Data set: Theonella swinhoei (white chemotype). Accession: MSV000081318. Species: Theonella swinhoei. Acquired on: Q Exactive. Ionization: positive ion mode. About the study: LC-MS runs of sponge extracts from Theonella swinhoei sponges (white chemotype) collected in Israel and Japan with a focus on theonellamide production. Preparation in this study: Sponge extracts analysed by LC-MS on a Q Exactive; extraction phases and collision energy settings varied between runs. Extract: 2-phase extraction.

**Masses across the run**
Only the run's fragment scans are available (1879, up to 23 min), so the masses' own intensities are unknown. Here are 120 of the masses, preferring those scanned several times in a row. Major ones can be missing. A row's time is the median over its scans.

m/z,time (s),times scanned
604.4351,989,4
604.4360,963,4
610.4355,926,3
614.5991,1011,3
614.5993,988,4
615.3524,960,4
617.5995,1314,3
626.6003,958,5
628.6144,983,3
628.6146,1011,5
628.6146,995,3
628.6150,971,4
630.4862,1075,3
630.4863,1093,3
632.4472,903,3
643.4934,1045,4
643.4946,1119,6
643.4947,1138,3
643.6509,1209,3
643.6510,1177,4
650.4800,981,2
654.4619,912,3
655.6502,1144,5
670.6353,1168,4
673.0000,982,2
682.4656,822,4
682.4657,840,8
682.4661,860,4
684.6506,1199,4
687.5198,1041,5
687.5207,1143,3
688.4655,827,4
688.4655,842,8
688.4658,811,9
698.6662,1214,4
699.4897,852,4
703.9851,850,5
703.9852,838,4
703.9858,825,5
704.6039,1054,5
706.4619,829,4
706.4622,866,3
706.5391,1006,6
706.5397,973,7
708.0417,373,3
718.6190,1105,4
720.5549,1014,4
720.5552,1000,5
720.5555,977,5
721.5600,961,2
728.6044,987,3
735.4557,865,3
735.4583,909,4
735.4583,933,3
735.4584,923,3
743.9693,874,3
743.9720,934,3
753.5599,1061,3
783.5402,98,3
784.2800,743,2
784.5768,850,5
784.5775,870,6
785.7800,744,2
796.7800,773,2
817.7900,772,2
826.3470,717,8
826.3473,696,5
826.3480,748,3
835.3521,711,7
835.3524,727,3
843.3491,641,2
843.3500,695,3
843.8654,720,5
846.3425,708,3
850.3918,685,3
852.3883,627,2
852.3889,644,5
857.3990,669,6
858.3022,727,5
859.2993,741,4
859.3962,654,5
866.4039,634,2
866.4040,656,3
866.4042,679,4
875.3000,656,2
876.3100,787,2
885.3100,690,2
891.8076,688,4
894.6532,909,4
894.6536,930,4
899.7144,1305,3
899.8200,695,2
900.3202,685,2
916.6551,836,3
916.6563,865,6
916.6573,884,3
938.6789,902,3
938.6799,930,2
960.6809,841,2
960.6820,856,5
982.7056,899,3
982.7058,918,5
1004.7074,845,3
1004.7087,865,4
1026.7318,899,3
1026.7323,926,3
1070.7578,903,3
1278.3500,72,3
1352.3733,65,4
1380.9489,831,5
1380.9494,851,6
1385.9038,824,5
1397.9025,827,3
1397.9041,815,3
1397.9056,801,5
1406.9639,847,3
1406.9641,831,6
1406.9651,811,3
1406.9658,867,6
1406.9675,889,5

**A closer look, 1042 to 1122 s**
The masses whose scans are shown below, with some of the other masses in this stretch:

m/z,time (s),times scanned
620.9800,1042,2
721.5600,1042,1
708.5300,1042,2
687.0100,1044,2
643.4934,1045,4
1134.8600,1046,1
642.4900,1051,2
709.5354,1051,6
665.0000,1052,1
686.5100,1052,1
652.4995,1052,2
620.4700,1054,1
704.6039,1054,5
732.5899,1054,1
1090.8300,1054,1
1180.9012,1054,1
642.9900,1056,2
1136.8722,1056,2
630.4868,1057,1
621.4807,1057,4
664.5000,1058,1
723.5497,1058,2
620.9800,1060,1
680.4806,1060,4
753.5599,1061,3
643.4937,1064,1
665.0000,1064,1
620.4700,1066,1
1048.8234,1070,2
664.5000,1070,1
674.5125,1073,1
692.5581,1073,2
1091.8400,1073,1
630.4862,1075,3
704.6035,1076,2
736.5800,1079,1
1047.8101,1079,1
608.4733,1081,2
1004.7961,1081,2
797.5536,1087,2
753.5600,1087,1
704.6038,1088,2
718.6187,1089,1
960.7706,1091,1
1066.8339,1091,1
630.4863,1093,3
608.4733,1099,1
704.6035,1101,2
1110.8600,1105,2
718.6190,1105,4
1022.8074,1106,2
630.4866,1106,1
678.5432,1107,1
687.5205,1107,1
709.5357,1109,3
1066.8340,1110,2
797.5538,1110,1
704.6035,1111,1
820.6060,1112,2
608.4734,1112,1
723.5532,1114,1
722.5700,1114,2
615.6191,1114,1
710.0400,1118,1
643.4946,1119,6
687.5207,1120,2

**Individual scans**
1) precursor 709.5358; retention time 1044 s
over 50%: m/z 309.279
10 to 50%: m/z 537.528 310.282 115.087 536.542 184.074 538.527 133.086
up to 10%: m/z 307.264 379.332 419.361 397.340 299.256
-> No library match. No formula scored well. Low-mass fragments fit 133.086 C6H13O3+, 115.087 C5H11N2O+.

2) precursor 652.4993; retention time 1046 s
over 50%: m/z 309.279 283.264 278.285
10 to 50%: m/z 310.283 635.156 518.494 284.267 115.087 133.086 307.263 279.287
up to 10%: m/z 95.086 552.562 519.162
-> Ion formula probably C34H70NO10+.
Annotated peaks: 309.279: C20H37O2+ | 283.264: C18H35O2+ | 278.285: C19H36N+ | 95.086: C7H11+

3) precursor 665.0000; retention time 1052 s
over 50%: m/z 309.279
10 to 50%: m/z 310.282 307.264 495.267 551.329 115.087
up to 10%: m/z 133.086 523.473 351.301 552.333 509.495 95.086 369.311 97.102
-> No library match. No formula scored well. Low-mass fragments fit 133.086 C6H13O3+, 115.087 C5H11N2O+.

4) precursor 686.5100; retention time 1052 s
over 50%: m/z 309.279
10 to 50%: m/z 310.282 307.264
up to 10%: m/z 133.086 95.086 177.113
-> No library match. Tentative formulas, best first: C38H73NO7P+ 0.57; C40H68N3O6+ 0.23. The first would be C38H72NO7P as [M+H]+. Under C38H73NO7P+: fragment formulas: 309.279 C20H37O2+, 307.264 C20H35O2+, 95.086 C7H11+.

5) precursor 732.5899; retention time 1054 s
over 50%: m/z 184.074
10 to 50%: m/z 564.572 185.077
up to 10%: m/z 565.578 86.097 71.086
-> ether phosphatidylcholine; PC O-33:1; C41H82NO7P; [M+H]+.
Annotated peaks: 564.572: C37H74NO2+ | 184.074: C5H15NO4P+

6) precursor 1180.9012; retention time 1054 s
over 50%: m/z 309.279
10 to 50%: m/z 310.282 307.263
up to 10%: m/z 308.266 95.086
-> Ion formula probably C64H126NO17+.
Annotated peaks: 309.279: C20H37O2+ | 307.263: C20H35O2+
Possible structures for C64H122O17 [M+NH4]+ (probability): CCCCCCCCC=CCCCCCCCC(=O)OCCOCCOCCOCCOCCOCCOCCOCCOCCOCCOCCOCCOCCOCCOC(=O)CCCCCCCC=CCCCCCCCC (in silico): 0.17 | not listed: 0.83

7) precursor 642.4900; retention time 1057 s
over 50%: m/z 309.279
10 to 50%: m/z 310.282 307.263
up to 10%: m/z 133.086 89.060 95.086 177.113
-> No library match. No formula scored well. Low-mass fragments fit 133.086 C6H13O3+, 89.060 C4H9O2+.

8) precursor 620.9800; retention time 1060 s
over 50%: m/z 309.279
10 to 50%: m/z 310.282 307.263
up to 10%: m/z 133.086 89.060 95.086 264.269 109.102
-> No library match. No formula scored well. Low-mass fragments fit 133.086 C6H13O3+, 95.086 C7H11+, 89.060 C4H9O2+.

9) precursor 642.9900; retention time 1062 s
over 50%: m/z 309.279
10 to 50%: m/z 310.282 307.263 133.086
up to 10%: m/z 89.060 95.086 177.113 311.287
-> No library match. No formula scored well. Low-mass fragments fit 133.086 C6H13O3+, 89.060 C4H9O2+.

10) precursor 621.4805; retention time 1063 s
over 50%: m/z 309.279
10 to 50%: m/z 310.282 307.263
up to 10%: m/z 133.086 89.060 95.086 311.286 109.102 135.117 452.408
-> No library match. No formula scored well. Low-mass fragments fit 133.086 C6H13O3+, 95.086 C7H11+, 89.060 C4H9O2+.

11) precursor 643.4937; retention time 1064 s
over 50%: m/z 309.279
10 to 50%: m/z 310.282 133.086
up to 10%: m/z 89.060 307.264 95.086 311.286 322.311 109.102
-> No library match. No formula scored well. Low-mass fragments fit 133.086 C6H13O3+, 95.086 C7H11+, 89.060 C4H9O2+.

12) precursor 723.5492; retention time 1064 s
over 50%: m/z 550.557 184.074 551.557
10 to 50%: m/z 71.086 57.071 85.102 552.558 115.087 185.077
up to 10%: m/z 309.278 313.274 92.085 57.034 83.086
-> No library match. No formula scored well. Low-mass fragments fit 115.087 C5H11N2O+, 85.102 C6H13+, 83.086 C6H11+, 71.086 C5H11+, 57.034 C3H5O+.

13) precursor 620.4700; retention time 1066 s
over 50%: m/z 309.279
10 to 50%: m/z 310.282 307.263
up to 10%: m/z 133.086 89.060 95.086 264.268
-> Likely formula C33H62O9 ([M+NH4]+, ion C33H66NO9+).
Annotated peaks: 309.279: C20H37O2+ | 307.263: C20H35O2+ | 95.086: C7H11+
Possible structures for C33H62O9 [M+NH4]+ (probability): CCCCCCCCC=CCCCCCCCC(=O)OCCOCC(OCCO)C1CCC(OCCO)C1OCCO: 0.11 | not listed: 0.89

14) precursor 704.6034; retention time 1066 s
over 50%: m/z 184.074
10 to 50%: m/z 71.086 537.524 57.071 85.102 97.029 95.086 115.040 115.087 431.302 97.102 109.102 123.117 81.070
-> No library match. No formula scored well. Low-mass fragments fit 123.117 C9H15+, 115.087 C5H11N2O+, 115.040 C5H7O3+, 109.102 C8H13+, 97.102 C7H13+, 97.029 C5H5O2+, 95.086 C7H11+, 85.102 C6H13+, 81.070 C6H9+, 71.086 C5H11+, 57.071 C4H9+.

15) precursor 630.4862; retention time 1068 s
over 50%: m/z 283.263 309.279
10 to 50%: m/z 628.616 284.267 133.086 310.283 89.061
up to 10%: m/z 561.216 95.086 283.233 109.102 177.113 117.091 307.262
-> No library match. No formula scored well. Low-mass fragments fit 95.086 C7H11+, 89.061 C4H9O2+.

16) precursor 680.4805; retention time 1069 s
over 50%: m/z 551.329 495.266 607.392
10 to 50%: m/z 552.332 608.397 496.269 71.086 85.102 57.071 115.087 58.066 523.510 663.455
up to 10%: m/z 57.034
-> Likely Tris(2,4-di-tert-butylphenyl)phosphate, CC(C)(C)c1ccc(OP(=O)(Oc2ccc(C(C)(C)C)cc2C(C)(C)C)Oc2ccc(C(C)(C)C)cc2C(C)(C)C)c(C(C)(C)C)c1 (C42H63O4P, [M+NH4]+). Class: Organic phosphoric acids and derivatives.
Annotated peaks: 663.455: C42H64O4P+ (NH3 lost) | 607.392: C38H56O4P+ (C4H11N lost) | 551.329: C34H48O4P+ | 495.266: C30H40O4P+ | 85.102: C6H13+ | 71.086: C5H11+ | 57.071: C4H9+ (piece *C(C)(C)C) | 57.034: C3H5O+
Possible structures for C42H63O4P [M+NH4]+ (probability): Tris(2,4-di-tert-butylphenyl)phosphate, CC(C)(C)c1ccc(OP(=O)(Oc2ccc(C(C)(C)C)cc2C(C)(C)C)Oc2ccc(C(C)(C)C)cc2C(C)(C)C)c(C(C)(C)C)c1: 0.76 | not listed: 0.24

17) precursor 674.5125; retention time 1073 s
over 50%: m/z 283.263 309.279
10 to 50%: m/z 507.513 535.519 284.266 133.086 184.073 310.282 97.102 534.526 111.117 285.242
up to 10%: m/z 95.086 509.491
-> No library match. No formula scored well. Low-mass fragments fit 111.117 C8H15+, 97.102 C7H13+, 95.086 C7H11+.

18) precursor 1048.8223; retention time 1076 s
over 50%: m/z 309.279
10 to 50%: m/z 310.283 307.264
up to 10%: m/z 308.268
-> Likely formula C58H110O14 ([M+NH4]+, ion C58H114NO14+).
Annotated peaks: 309.279: C20H37O2+ | 307.264: C20H35O2+
Possible structures for C58H110O14 [M+NH4]+ (probability): CCCCCCCCC=CCCCCCCCC(=O)OCCOCCOCCOCCOCCOCCOCCOCCOCCOCCOCCOC(=O)CCCCCCCC=CCCCCCCCC (in silico): 0.20 | not listed: 0.80

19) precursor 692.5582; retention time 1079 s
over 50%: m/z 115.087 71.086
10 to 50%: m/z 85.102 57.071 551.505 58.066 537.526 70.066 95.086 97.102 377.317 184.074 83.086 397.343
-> Ion formula probably C38H79NO7P+. A better scan would help confirm this.
Annotated peaks: 551.505: C35H67O4+ | 537.526: C35H69O3+ | 184.074: C5H15NO4P+ | 97.102: C7H13+ | 95.086: C7H11+ | 85.102: C6H13+ | 83.086: C6H11+ | 71.086: C5H11+ | 70.066: C4H8N+ | 58.066: C3H8N+ | 57.071: C4H9+

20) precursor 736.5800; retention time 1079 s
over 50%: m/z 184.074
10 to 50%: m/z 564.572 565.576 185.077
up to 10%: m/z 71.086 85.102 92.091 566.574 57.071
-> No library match. No formula scored well. Low-mass fragments fit 85.102 C6H13+, 71.086 C5H11+.

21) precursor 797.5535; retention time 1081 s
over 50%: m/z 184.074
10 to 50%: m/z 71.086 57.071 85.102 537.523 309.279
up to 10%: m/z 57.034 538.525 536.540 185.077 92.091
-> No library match. No formula scored well. Low-mass fragments fit 85.102 C6H13+, 71.086 C5H11+, 57.071 C4H9+, 57.034 C3H5O+.

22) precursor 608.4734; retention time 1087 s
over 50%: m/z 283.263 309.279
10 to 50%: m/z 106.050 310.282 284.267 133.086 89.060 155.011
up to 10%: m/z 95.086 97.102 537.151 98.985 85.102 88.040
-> The ion is C32H66NO9+.
Annotated peaks: 309.279: C20H37O2+ | 283.263: C18H35O2+ | 97.102: C7H13+ | 95.086: C7H11+ | 85.102: C6H13+

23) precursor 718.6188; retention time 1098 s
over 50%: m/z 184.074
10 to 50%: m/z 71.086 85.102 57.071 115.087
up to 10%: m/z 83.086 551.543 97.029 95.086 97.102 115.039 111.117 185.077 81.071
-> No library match. No formula scored well. Low-mass fragments fit 115.087 C5H11N2O+, 115.039 C5H7O3+, 111.117 C8H15+, 97.102 C7H13+, 97.029 C5H5O2+, 95.086 C7H11+, 85.102 C6H13+, 83.086 C6H11+, 81.071 C6H9+, 71.086 C5H11+, 57.071 C4H9+.

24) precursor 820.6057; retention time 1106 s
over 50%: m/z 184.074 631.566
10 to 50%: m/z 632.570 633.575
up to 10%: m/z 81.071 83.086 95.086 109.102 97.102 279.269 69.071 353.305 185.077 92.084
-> The ion is C44H87NO10P+. Class: Glycerophospholipids.
Annotated peaks: 631.566: C41H75O4+ | 353.305: C22H41O3+ | 279.269: C19H35O+ | 184.074: C5H15NO4P+ | 109.102: C8H13+ | 97.102: C7H13+ | 95.086: C7H11+ | 83.086: C6H11+ | 81.071: C6H9+ | 69.071: C5H9+

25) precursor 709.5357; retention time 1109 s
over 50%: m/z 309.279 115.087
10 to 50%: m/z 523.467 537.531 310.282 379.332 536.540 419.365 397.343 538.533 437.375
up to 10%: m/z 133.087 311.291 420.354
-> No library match. No formula scored well. Low-mass fragments fit 133.087 C6H13O3+, 115.087 C5H11N2O+.

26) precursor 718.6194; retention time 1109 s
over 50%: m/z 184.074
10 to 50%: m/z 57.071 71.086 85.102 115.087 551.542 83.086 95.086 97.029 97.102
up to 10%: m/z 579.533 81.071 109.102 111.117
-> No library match. No formula scored well. Low-mass fragments fit 115.087 C5H11N2O+, 111.117 C8H15+, 109.102 C8H13+, 97.102 C7H13+, 97.029 C5H5O2+, 95.086 C7H11+, 85.102 C6H13+, 83.086 C6H11+, 81.071 C6H9+, 71.086 C5H11+.

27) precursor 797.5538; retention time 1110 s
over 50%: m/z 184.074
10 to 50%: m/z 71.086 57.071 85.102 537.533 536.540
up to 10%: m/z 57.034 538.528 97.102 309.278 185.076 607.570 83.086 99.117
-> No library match. No formula scored well. Low-mass fragments fit 97.102 C7H13+, 85.102 C6H13+, 71.086 C5H11+, 57.071 C4H9+, 57.034 C3H5O+.

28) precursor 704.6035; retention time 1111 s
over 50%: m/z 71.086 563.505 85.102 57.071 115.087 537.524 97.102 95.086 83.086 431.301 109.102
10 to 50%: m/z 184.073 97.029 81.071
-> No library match. No formula scored well. Low-mass fragments fit 115.087 C5H11N2O+, 109.102 C8H13+, 97.102 C7H13+, 97.029 C5H5O2+, 95.086 C7H11+, 85.102 C6H13+, 83.086 C6H11+, 81.071 C6H9+, 71.086 C5H11+, 57.071 C4H9+.

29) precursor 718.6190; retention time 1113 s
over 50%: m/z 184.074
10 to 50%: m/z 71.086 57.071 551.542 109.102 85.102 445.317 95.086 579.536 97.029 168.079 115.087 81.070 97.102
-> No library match. No formula scored well. Low-mass fragments fit 115.087 C5H11N2O+, 109.102 C8H13+, 97.102 C7H13+, 97.029 C5H5O2+, 95.086 C7H11+, 85.102 C6H13+, 81.070 C6H9+, 71.086 C5H11+, 57.071 C4H9+.

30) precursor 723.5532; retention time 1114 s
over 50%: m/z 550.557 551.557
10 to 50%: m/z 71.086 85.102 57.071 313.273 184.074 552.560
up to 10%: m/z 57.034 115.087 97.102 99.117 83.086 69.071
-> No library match. Tentative formulas, best first: C41H75N2O8+ 0.13. Low-mass fragments fit 115.087 C5H11N2O+, 99.117 C7H15+, 97.102 C7H13+, 85.102 C6H13+, 83.086 C6H11+, 71.086 C5H11+, 57.071 C4H9+, 57.034 C3H5O+.

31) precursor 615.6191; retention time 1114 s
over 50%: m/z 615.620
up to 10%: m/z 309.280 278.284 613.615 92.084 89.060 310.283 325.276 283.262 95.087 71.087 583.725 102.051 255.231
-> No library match. No formula scored well. Low-mass fragments fit 95.087 C7H11+, 89.060 C4H9O2+, 71.087 C5H11+. Commonly read as 89.060 (polyethylene glycol unit), though other structures fit.

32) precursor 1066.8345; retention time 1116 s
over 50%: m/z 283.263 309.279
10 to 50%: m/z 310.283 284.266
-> Likely formula C58H112O15 ([M+NH4]+, ion C58H116NO15+).
Annotated peaks: 309.279: C20H37O2+ | 283.263: C18H35O2+
Possible structures for C58H112O15 [M+NH4]+ (probability): CCCCCCCCC=CCCCCCCCC(=O)OCCOCCOCCOCCOCCOCCOCCOCCOCCOCCOCCOCCOC(=O)CCCCCCCCCCCCCCC (in silico): 0.18 | not listed: 0.82

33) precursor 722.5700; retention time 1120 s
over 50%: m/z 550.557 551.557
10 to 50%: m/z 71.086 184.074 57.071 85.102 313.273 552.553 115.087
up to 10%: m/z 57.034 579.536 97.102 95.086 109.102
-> Ion formula probably C39H81NO8P+.
Annotated peaks: 579.536: C37H71O4+ | 550.557: C36H72NO2+ | 184.074: C5H15NO4P+ | 109.102: C8H13+ | 97.102: C7H13+ | 95.086: C7H11+ | 85.102: C6H13+ | 71.086: C5H11+ | 57.071: C4H9+ | 57.034: C3H5O+

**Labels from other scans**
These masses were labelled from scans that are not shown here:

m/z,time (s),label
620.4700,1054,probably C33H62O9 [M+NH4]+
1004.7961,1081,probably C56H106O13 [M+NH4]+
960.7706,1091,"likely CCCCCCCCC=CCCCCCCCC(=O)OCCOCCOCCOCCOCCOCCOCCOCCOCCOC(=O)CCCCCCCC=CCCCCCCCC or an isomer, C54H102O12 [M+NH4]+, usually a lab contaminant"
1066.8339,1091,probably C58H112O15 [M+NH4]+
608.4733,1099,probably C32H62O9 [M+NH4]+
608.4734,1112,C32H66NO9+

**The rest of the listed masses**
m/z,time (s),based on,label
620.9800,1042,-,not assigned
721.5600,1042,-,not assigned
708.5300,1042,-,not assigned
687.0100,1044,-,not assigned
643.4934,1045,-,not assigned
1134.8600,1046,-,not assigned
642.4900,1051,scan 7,not assigned
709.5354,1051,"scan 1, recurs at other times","not assigned (perhaps background, or a peak's tail)"
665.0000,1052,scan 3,not assigned
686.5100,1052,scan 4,not assigned
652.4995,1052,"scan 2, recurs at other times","tentatively C34H70NO10+ (perhaps background, or a peak's tail)"
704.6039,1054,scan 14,not assigned
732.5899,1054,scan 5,"PC O-33:1, C41H82NO7P [M+H]+"
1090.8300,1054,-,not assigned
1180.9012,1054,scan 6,tentatively C64H126NO17+
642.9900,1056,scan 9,not assigned
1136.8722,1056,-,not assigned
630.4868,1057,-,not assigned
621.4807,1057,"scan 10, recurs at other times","not assigned (perhaps background, or a peak's tail)"
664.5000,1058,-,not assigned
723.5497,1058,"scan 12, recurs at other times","not assigned (perhaps background, or a peak's tail)"
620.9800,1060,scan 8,not assigned
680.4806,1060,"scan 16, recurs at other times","likely Tris(2,4-di-tert-butylphenyl)phosphate, C42H63O4P [M+NH4]+, usually a lab contaminant (perhaps background, or a peak's tail)"
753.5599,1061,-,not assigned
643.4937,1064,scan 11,not assigned
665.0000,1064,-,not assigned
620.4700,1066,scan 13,probably C33H62O9 [M+NH4]+
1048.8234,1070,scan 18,probably C58H110O14 [M+NH4]+
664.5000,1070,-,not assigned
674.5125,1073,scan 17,not assigned
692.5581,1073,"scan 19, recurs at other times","tentatively C38H79NO7P+ (perhaps background, or a peak's tail)"
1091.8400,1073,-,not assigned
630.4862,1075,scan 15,not assigned
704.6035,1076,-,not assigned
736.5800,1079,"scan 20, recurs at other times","not assigned (perhaps background, or a peak's tail)"
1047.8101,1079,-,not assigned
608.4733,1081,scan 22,C32H66NO9+
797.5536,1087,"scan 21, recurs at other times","not assigned (perhaps background, or a peak's tail)"
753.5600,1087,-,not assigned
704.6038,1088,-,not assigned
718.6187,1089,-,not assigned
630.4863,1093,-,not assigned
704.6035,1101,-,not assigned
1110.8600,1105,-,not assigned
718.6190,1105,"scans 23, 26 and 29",not assigned
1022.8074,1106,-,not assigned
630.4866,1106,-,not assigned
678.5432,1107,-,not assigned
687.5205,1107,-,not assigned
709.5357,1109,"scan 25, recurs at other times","not assigned (perhaps background, or a peak's tail)"
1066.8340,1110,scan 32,probably C58H112O15 [M+NH4]+
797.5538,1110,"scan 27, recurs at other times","not assigned (perhaps background, or a peak's tail)"
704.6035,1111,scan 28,not assigned
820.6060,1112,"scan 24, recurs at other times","C44H87NO10P+ (perhaps background, or a peak's tail)"
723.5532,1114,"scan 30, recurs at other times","not assigned (perhaps background, or a peak's tail)"
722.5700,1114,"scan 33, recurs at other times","tentatively C39H81NO8P+ (perhaps background, or a peak's tail)"
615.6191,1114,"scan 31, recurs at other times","not assigned (perhaps background, or a peak's tail)"
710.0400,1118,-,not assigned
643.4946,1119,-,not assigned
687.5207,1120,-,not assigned